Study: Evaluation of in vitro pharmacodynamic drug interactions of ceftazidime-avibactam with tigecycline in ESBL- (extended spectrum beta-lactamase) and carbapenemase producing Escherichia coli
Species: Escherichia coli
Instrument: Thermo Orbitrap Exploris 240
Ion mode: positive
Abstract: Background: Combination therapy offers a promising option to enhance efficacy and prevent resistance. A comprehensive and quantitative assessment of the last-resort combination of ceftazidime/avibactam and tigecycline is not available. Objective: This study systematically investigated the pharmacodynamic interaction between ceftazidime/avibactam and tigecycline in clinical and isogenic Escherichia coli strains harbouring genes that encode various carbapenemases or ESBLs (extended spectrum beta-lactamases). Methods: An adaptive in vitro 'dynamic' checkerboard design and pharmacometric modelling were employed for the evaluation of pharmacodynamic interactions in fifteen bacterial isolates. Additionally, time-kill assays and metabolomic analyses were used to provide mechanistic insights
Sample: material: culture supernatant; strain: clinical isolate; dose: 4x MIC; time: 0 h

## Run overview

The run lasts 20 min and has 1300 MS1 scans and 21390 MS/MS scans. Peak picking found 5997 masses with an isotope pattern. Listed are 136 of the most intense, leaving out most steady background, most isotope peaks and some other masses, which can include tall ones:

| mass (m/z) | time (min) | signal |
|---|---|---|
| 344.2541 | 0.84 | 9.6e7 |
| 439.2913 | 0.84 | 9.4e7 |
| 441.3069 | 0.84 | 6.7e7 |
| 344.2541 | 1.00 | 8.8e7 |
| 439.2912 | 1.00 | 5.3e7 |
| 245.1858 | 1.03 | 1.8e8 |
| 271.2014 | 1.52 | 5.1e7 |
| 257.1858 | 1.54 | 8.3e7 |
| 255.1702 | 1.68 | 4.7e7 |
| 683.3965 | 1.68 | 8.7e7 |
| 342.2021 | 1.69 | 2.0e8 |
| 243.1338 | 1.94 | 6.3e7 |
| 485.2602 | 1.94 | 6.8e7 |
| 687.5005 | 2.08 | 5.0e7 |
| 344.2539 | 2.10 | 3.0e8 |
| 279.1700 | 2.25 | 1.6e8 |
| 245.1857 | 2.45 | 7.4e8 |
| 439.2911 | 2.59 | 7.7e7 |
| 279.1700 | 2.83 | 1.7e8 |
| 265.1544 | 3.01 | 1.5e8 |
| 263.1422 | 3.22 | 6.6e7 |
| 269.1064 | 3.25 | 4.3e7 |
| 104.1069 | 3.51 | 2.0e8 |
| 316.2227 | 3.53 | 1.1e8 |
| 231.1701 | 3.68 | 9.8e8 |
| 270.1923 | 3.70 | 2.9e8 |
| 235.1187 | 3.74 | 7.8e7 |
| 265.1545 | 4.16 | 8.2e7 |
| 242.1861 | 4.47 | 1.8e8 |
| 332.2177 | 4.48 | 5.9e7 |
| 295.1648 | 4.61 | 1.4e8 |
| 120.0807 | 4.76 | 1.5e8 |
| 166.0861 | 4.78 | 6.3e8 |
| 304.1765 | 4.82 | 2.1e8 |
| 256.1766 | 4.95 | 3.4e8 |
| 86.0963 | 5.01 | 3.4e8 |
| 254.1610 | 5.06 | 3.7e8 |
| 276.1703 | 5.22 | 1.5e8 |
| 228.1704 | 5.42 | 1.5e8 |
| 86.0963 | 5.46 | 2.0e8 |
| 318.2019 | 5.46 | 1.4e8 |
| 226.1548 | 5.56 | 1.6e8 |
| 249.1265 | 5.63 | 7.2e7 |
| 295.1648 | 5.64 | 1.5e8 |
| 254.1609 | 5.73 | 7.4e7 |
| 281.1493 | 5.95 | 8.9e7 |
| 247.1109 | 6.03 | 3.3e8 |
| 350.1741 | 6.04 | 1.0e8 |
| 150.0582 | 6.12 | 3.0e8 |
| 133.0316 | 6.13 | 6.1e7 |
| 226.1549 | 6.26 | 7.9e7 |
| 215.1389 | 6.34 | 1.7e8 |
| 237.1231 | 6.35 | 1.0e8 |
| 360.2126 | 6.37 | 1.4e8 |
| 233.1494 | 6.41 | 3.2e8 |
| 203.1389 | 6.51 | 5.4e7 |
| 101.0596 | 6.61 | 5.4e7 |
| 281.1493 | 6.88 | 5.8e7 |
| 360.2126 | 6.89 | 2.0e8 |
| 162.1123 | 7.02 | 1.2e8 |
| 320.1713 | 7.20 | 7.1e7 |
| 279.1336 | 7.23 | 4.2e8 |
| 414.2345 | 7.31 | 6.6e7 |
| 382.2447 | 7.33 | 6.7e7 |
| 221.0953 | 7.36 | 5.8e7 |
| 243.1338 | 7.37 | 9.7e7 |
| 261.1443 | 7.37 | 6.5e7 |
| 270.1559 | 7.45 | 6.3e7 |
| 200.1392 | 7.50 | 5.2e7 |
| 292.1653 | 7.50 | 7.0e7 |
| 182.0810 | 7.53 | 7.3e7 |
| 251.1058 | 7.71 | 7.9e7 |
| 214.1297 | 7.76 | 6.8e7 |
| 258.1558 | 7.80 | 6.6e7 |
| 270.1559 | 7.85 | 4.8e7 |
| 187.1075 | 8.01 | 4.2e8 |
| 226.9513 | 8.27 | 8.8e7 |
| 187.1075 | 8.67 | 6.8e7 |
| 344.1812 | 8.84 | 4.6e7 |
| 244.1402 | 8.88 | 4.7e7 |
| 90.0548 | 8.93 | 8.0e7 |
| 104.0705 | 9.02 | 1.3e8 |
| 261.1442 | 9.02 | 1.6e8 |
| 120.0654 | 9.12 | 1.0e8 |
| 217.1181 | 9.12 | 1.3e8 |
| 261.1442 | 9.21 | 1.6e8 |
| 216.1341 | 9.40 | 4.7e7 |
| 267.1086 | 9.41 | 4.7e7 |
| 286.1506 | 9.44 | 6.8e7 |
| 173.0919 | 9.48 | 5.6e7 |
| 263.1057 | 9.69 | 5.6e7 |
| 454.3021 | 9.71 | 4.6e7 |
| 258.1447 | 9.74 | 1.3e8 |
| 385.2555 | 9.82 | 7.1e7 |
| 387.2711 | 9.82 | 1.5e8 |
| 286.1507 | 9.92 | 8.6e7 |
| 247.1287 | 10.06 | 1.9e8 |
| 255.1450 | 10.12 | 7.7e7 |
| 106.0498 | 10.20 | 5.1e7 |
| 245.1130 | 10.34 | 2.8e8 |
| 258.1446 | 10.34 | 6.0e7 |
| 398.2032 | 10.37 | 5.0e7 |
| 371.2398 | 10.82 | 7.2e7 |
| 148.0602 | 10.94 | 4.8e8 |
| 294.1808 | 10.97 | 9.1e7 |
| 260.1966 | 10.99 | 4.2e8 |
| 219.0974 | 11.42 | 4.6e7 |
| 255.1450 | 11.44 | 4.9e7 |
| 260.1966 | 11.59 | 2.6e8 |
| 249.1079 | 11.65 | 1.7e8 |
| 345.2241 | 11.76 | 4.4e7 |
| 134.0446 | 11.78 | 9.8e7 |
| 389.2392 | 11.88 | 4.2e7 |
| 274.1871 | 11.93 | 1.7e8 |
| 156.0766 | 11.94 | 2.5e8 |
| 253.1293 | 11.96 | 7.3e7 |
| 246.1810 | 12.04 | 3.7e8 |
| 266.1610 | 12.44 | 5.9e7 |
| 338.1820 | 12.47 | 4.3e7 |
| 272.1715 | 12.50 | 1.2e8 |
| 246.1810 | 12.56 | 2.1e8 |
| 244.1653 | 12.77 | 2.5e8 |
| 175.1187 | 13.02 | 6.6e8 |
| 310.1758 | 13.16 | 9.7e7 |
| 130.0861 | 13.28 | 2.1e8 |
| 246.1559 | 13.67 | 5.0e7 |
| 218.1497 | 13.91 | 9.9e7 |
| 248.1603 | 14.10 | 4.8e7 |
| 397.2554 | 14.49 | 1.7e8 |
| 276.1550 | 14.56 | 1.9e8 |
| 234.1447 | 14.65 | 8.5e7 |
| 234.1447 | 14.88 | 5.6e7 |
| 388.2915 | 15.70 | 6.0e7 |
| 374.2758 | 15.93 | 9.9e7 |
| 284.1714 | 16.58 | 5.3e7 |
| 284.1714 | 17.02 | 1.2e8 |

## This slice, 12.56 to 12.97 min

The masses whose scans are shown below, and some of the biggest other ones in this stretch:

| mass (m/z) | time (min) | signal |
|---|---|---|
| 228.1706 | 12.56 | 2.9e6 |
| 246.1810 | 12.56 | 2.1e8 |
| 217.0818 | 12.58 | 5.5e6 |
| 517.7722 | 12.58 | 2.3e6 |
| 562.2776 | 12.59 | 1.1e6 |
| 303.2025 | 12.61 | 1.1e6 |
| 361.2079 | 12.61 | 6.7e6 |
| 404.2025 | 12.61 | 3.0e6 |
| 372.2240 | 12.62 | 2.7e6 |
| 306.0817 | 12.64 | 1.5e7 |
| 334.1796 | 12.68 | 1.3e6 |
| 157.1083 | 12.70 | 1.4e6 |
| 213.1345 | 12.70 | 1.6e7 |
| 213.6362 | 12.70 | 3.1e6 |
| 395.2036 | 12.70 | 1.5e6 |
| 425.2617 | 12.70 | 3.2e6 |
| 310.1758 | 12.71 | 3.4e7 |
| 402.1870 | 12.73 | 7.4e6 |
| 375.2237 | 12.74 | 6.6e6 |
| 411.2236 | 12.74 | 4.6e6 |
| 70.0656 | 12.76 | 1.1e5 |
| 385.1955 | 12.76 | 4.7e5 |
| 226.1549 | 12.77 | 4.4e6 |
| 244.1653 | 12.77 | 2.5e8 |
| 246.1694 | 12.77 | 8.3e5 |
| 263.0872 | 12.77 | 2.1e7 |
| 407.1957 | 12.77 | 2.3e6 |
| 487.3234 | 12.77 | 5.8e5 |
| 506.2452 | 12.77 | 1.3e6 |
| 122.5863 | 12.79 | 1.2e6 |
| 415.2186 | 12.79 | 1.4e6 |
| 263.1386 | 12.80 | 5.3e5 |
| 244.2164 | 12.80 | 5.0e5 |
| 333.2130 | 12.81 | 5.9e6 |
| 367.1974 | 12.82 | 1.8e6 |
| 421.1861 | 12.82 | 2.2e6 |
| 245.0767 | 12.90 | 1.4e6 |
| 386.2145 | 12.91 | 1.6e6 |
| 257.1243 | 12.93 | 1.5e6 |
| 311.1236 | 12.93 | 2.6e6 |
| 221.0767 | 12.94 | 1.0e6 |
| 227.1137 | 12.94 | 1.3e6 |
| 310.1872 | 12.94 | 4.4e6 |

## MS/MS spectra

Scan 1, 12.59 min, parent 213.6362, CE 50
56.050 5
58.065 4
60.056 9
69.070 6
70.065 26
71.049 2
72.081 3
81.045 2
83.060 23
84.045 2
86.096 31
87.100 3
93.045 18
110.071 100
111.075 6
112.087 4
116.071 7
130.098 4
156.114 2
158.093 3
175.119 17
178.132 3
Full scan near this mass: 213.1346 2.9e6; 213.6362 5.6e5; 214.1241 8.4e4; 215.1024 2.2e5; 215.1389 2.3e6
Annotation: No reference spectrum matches. No confident formula.

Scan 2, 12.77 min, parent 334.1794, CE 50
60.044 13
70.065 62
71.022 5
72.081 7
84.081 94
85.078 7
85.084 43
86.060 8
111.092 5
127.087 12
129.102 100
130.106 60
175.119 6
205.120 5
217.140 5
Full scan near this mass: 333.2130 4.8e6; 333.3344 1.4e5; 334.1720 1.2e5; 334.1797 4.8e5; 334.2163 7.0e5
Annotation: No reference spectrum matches. Ranked ion formulas (unconfirmed): C14H28N3O4S+, score 0.12. Low-mass fragments fit 129.102 C6H13N2O+, 127.087 C6H11N2O+, 111.092 C6H11N2+, 86.060 C4H8NO+, 84.081 C5H10N+, 72.081 C4H10N+, 70.065 C4H8N+, 60.044 C2H6NO+. The spectrum may be mixed.

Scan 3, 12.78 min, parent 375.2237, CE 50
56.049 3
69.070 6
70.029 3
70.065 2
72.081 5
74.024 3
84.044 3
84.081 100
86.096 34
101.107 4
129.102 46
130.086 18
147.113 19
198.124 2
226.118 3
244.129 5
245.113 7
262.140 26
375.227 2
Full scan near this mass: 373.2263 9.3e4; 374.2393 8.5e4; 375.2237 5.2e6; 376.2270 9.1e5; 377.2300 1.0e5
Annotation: Ion C16H31N4O6+, likely [M+H]+ of C16H30N4O6; structure open. (p = 1.00).
Assigned peaks: m/z 69.070 C5H9+ | m/z 72.081 C4H10N+ | m/z 84.081 C5H10N+ | m/z 86.096 C5H12N+ | m/z 129.102 C6H13N2O+ | m/z 130.086 C6H12NO2+ | m/z 147.113 C6H15N2O2+ | m/z 244.129 C10H18N3O4+ | m/z 245.113 C10H17N2O5+ | m/z 262.140 C10H20N3O5+ | m/z 375.227 precursor
Chance of each structure for C16H30N4O6 [M+H]+: isoleucylaspartyllysine, CCC(C)C(N)C(=O)NC(CC(=O)O)C(=O)NC(CCCCN)C(=O)O, p=0.24 | leucylaspartyllysine, CC(C)CC(N)C(=O)NC(CC(=O)O)C(=O)NC(CCCCN)C(=O)O, p=0.07 | something else, p=0.69

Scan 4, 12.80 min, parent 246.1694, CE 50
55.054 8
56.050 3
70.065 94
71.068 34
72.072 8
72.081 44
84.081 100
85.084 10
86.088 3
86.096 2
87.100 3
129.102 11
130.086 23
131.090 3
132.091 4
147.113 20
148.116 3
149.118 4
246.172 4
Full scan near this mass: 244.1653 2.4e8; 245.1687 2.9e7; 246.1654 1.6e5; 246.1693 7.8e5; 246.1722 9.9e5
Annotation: Tentative composition C12H24NO4+. (p = 0.53) The spectrum may be mixed.
Assigned peaks: m/z 55.054 C4H7+ | m/z 70.065 C4H8N+ | m/z 72.081 C4H10N+ | m/z 84.081 C5H10N+ | m/z 130.086 C6H12NO2+ | m/z 246.172 precursor

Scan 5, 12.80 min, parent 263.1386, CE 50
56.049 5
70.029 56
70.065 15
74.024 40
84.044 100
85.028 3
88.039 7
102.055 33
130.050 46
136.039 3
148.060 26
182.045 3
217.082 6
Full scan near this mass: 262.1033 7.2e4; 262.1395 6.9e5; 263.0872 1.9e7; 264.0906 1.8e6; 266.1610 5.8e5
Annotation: Tentative composition C14H19N2O3+. This scan alone may not settle the call. (p = 0.71) The spectrum may be mixed.
Assigned peaks: m/z 56.049 C3H6N+ | m/z 70.029 C3H4NO+ | m/z 70.065 C4H8N+ | m/z 74.024 C2H4NO2+ | m/z 84.044 C4H6NO+ | m/z 88.039 C3H6NO2+ | m/z 102.055 C4H8NO2+ | m/z 130.050 C5H8NO3+

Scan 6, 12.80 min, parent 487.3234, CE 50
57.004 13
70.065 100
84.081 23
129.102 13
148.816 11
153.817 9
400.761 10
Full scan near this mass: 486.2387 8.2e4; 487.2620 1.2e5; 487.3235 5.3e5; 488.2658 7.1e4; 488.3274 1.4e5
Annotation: Tentative composition C22H43N6O6+. (p = 0.58).
Assigned peaks: m/z 70.065 C4H8N+ | m/z 84.081 C5H10N+ | m/z 129.102 C6H13N2O+

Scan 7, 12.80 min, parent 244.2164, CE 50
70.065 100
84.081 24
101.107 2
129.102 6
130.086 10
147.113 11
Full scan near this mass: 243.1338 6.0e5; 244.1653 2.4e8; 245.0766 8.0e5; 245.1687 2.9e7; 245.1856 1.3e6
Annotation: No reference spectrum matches. No confident formula. The spectrum may be mixed.

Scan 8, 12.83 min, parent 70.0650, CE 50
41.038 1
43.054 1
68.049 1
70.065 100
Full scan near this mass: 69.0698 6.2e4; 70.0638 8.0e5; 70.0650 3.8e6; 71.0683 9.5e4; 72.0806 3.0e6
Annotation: Comes out with scan 6, which has this ion among its fragments, so it may be a piece formed before the scan. Going by this scan only: Ion formula C4H8N+; adduct and structure open. (p = 0.99).
Assigned peaks: m/z 41.038 C3H5+ | m/z 43.054 C3H7+ | m/z 70.065 precursor

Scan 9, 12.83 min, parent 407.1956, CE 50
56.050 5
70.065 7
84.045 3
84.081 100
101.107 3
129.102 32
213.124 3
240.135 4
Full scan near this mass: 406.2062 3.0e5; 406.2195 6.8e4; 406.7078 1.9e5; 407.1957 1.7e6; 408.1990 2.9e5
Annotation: Tentatively Lys-Glu-Met, CSCCC(NC(=O)C(CCC(=O)O)NC(=O)C(N)CCCCN)C(=O)O or a related isomer (C16H30N4O6S, [M+H]+). (p = 0.63). Class: Polypeptides.
Assigned peaks: m/z 56.050 C3H6N+ | m/z 70.065 C4H8N+ | m/z 84.081 C5H10N+ | m/z 129.102 C6H13N2O+ | m/z 240.135 C11H18N3O3+

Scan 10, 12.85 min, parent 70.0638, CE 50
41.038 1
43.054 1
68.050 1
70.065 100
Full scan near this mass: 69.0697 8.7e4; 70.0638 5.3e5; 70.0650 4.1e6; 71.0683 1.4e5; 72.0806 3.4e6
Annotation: Appears at about the same time as scan 6, whose fragments include this mass, so it may be a piece broken off in the ion source. Without that clue: Tentative composition C4H8N+. (p = 0.88).
Assigned peaks: m/z 41.038 C3H5+ | m/z 43.054 C3H7+ | m/z 70.065 precursor

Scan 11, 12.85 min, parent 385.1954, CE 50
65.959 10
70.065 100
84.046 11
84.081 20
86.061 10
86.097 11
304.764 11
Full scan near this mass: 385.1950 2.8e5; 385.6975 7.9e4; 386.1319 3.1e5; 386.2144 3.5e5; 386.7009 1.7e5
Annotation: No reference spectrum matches. Ranked ion formulas (unconfirmed): C18H29N2O7+, score 0.16. Low-mass fragments fit 86.097 C5H12N+, 84.081 C5H10N+, 70.065 C4H8N+.

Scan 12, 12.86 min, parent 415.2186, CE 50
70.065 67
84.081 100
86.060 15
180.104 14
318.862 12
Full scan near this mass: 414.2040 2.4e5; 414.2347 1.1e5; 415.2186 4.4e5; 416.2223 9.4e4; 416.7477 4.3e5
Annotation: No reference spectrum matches. Ranked ion formulas (unconfirmed): C18H31N4O7+, score 0.62. The first would be C18H30N4O7 as [M+H]+. Under C18H31N4O7+: fragment formulas: 86.060 C4H8NO+, 84.081 C5H10N+, 70.065 C4H8N+.

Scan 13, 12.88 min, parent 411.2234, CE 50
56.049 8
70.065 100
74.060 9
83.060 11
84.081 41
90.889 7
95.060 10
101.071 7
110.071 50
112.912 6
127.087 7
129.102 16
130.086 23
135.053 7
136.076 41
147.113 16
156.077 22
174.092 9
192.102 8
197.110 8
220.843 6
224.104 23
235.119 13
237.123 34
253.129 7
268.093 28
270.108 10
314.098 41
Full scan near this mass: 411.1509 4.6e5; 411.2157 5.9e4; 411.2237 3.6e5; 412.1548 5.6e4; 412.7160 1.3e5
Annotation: Tentatively Thr-Tyr-Lys, CC(O)C(N)C(=O)NC(Cc1ccc(O)cc1)C(=O)NC(CCCCN)C(=O)O or a related isomer (C19H30N4O6, [M+H]+). (p = 0.51) Class: Polypeptides. The spectrum may be mixed.
Assigned peaks: m/z 56.049 C3H6N+ | m/z 70.065 C4H8N+ | m/z 74.060 C3H8NO+ | m/z 83.060 C4H7N2+ | m/z 84.081 C5H10N+ | m/z 95.060 C5H7N2+ | m/z 101.071 C4H9N2O+ | m/z 110.071 C5H8N3+ | m/z 127.087 C6H11N2O+ | m/z 129.102 C6H13N2O+ | m/z 130.086 C6H12NO2+ | m/z 136.076 C8H10NO+ | m/z 147.113 C6H15N2O2+ | m/z 156.077 C6H10N3O2+ | m/z 174.092 C11H12NO+ | m/z 192.102 C11H14NO2+ | m/z 224.104 C10H14N3O3+ | m/z 235.119 C11H15N4O2+ | m/z 237.123 C12H17N2O3+ | m/z 253.129 C11H17N4O3+ | m/z 268.093 C11H14N3O5+ | m/z 270.108 C11H16N3O5+

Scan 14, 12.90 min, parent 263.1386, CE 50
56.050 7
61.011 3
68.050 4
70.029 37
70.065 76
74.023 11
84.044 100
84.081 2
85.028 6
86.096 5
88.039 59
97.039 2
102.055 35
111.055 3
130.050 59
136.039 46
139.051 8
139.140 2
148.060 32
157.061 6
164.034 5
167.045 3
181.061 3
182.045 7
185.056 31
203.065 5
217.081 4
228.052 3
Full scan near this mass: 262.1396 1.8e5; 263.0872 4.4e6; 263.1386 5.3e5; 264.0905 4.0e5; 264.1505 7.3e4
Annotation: Tentative composition C14H19N2O3+. This scan alone may not settle the call. (p = 0.72) The spectrum may be mixed.
Assigned peaks: m/z 56.050 C3H6N+ | m/z 68.050 C4H6N+ | m/z 70.029 C3H4NO+ | m/z 70.065 C4H8N+ | m/z 74.023 C2H4NO2+ | m/z 84.044 C4H6NO+ | m/z 85.028 C4H5O2+ | m/z 86.096 C5H12N+ | m/z 88.039 C3H6NO2+ | m/z 102.055 C4H8NO2+ | m/z 130.050 C5H8NO3+ | m/z 136.039 C7H6NO2+ | m/z 139.051 C6H7N2O2+ | m/z 157.061 C6H9N2O3+ | m/z 164.034 C8H6NO3+

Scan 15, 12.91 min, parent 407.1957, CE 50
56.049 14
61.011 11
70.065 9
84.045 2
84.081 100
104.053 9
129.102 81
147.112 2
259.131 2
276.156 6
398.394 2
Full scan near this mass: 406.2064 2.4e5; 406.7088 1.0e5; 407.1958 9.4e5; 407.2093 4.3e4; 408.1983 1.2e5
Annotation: Tentatively Lys-Glu-Met, CSCCC(NC(=O)C(CCC(=O)O)NC(=O)C(N)CCCCN)C(=O)O or a related isomer (C16H30N4O6S, [M+H]+). (p = 0.61). Class: Polypeptides.
Assigned peaks: m/z 56.049 C3H6N+ | m/z 61.011 C2H5S+ | m/z 70.065 C4H8N+ | m/z 84.081 C5H10N+ | m/z 104.053 C4H10NS+ | m/z 129.102 C6H13N2O+ | m/z 276.156 C11H22N3O5+

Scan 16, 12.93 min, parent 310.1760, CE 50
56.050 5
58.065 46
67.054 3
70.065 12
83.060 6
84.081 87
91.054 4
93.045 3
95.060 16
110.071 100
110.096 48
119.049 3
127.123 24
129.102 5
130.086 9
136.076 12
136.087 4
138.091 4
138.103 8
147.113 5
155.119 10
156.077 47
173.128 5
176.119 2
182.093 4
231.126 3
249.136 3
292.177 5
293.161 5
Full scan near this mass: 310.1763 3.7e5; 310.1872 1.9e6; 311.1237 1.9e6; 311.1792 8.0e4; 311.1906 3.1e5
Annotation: Ion C15H24N3O4+, likely [M+H]+ of C15H23N3O4; structure open. (p = 0.79) The spectrum may be mixed.
Assigned peaks: m/z 56.050 C3H6N+ | m/z 58.065 C3H8N+ | m/z 70.065 C4H8N+ | m/z 83.060 C4H7N2+ | m/z 84.081 C5H10N+ | m/z 95.060 C5H7N2+ | m/z 110.071 C5H8N3+ | m/z 110.096 C7H12N+ | m/z 127.123 C7H15N2+ | m/z 129.102 C6H13N2O+ | m/z 130.086 C6H12NO2+ | m/z 136.076 C8H10NO+ | m/z 136.087 C7H10N3+ | m/z 138.091 C8H12NO+ | m/z 138.103 C7H12N3+ | m/z 147.113 C6H15N2O2+ | m/z 155.119 C8H15N2O+ | m/z 156.077 C6H10N3O2+ | m/z 173.128 C8H17N2O2+

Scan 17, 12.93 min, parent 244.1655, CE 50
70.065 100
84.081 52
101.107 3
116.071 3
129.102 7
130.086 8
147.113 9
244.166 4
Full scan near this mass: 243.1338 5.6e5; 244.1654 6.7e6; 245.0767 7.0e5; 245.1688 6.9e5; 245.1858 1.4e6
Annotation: Tentatively Lysylproline, NCCCCC(N)C(=O)N1CCCC1C(=O)O or a related isomer (C11H21N3O3, [M+H]+). (p = 0.50). Class: Carboxylic acids and derivatives.
Assigned peaks: m/z 70.065 C4H8N+ | m/z 84.081 C5H10N+ | m/z 129.102 C6H13N2O+ | m/z 130.086 C6H12NO2+ | m/z 147.113 C6H15N2O2+ | m/z 244.166 precursor
Chance of each structure for C11H21N3O3 [M+H]+: Lysylproline, NCCCCC(N)C(=O)N1CCCC1C(=O)O, p=0.17 | prolyllysine, NCCCCC(NC(=O)C1CCCN1)C(=O)O, p=0.14 | something else, p=0.69

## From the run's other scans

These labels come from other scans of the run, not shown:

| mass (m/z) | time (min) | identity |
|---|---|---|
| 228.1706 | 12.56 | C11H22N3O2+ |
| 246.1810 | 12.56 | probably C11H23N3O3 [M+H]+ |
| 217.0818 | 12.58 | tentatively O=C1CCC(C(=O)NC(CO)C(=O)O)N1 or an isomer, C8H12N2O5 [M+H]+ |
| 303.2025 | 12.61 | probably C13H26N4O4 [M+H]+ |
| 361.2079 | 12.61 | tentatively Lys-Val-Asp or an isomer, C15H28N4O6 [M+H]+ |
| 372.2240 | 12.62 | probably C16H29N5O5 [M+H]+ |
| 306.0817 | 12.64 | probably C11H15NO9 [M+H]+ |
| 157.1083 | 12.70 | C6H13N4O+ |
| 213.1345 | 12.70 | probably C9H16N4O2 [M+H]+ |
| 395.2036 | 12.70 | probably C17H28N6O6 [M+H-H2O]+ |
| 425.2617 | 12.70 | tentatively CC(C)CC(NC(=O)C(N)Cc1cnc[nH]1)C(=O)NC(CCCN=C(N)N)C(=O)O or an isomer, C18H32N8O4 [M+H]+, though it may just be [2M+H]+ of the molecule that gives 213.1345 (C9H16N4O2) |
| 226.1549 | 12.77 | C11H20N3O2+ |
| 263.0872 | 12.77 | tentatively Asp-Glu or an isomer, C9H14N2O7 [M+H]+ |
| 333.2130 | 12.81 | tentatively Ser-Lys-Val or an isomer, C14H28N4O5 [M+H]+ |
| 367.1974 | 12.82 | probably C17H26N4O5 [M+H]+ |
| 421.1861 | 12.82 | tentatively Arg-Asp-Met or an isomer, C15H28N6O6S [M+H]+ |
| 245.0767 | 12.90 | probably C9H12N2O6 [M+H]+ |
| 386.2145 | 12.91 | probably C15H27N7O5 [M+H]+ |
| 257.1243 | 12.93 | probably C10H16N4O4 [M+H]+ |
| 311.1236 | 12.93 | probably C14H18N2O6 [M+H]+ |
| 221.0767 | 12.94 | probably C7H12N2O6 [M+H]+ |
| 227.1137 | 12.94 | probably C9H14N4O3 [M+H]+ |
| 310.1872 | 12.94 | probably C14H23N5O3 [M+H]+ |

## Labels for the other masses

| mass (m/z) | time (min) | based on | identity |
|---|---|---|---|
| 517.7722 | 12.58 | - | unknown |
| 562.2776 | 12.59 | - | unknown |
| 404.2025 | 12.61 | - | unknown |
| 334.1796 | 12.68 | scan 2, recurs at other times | unknown (perhaps background, or a peak's tail) |
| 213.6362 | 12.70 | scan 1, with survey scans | probably an isotope peak of 213.1345 |
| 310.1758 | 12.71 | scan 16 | probably C15H23N3O4 [M+H]+ (the spectrum may be mixed) |
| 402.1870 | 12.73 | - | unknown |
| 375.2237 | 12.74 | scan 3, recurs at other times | probably C16H30N4O6 [M+H]+ (perhaps background, or a peak's tail) |
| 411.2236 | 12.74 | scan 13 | tentatively Thr-Tyr-Lys or an isomer, C19H30N4O6 [M+H]+ (the spectrum may be mixed) |
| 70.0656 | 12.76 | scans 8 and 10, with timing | C4H8N+, probably an in-source fragment of the molecule that gives 244.1653 (tentatively Lysylproline or an isomer) |
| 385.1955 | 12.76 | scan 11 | unknown |
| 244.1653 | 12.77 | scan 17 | tentatively Lysylproline or an isomer, C11H21N3O3 [M+H]+ |
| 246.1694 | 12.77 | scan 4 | tentatively C12H24NO4+ (the spectrum may be mixed) |
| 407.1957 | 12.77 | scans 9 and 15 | tentatively Lys-Glu-Met or an isomer, C16H30N4O6S [M+H]+ |
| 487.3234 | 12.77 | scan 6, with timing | probably [2M+H]+ of the molecule that gives 244.1653 (tentatively Lysylproline or an isomer) |
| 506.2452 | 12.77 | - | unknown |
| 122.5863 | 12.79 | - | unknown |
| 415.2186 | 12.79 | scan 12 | unknown |
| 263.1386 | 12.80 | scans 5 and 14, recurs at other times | tentatively C14H19N2O3+ (the spectrum may be mixed) (perhaps background, or a peak's tail) |
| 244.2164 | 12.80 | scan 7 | unknown |

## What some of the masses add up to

- At 12.77 min, 3 masses probably come from one molecule, tentatively Lysylproline or an isomer (C11H21N3O3): 244.1653 [M+H]+, 487.3234 [2M+H]+ and 70.0656 fragment.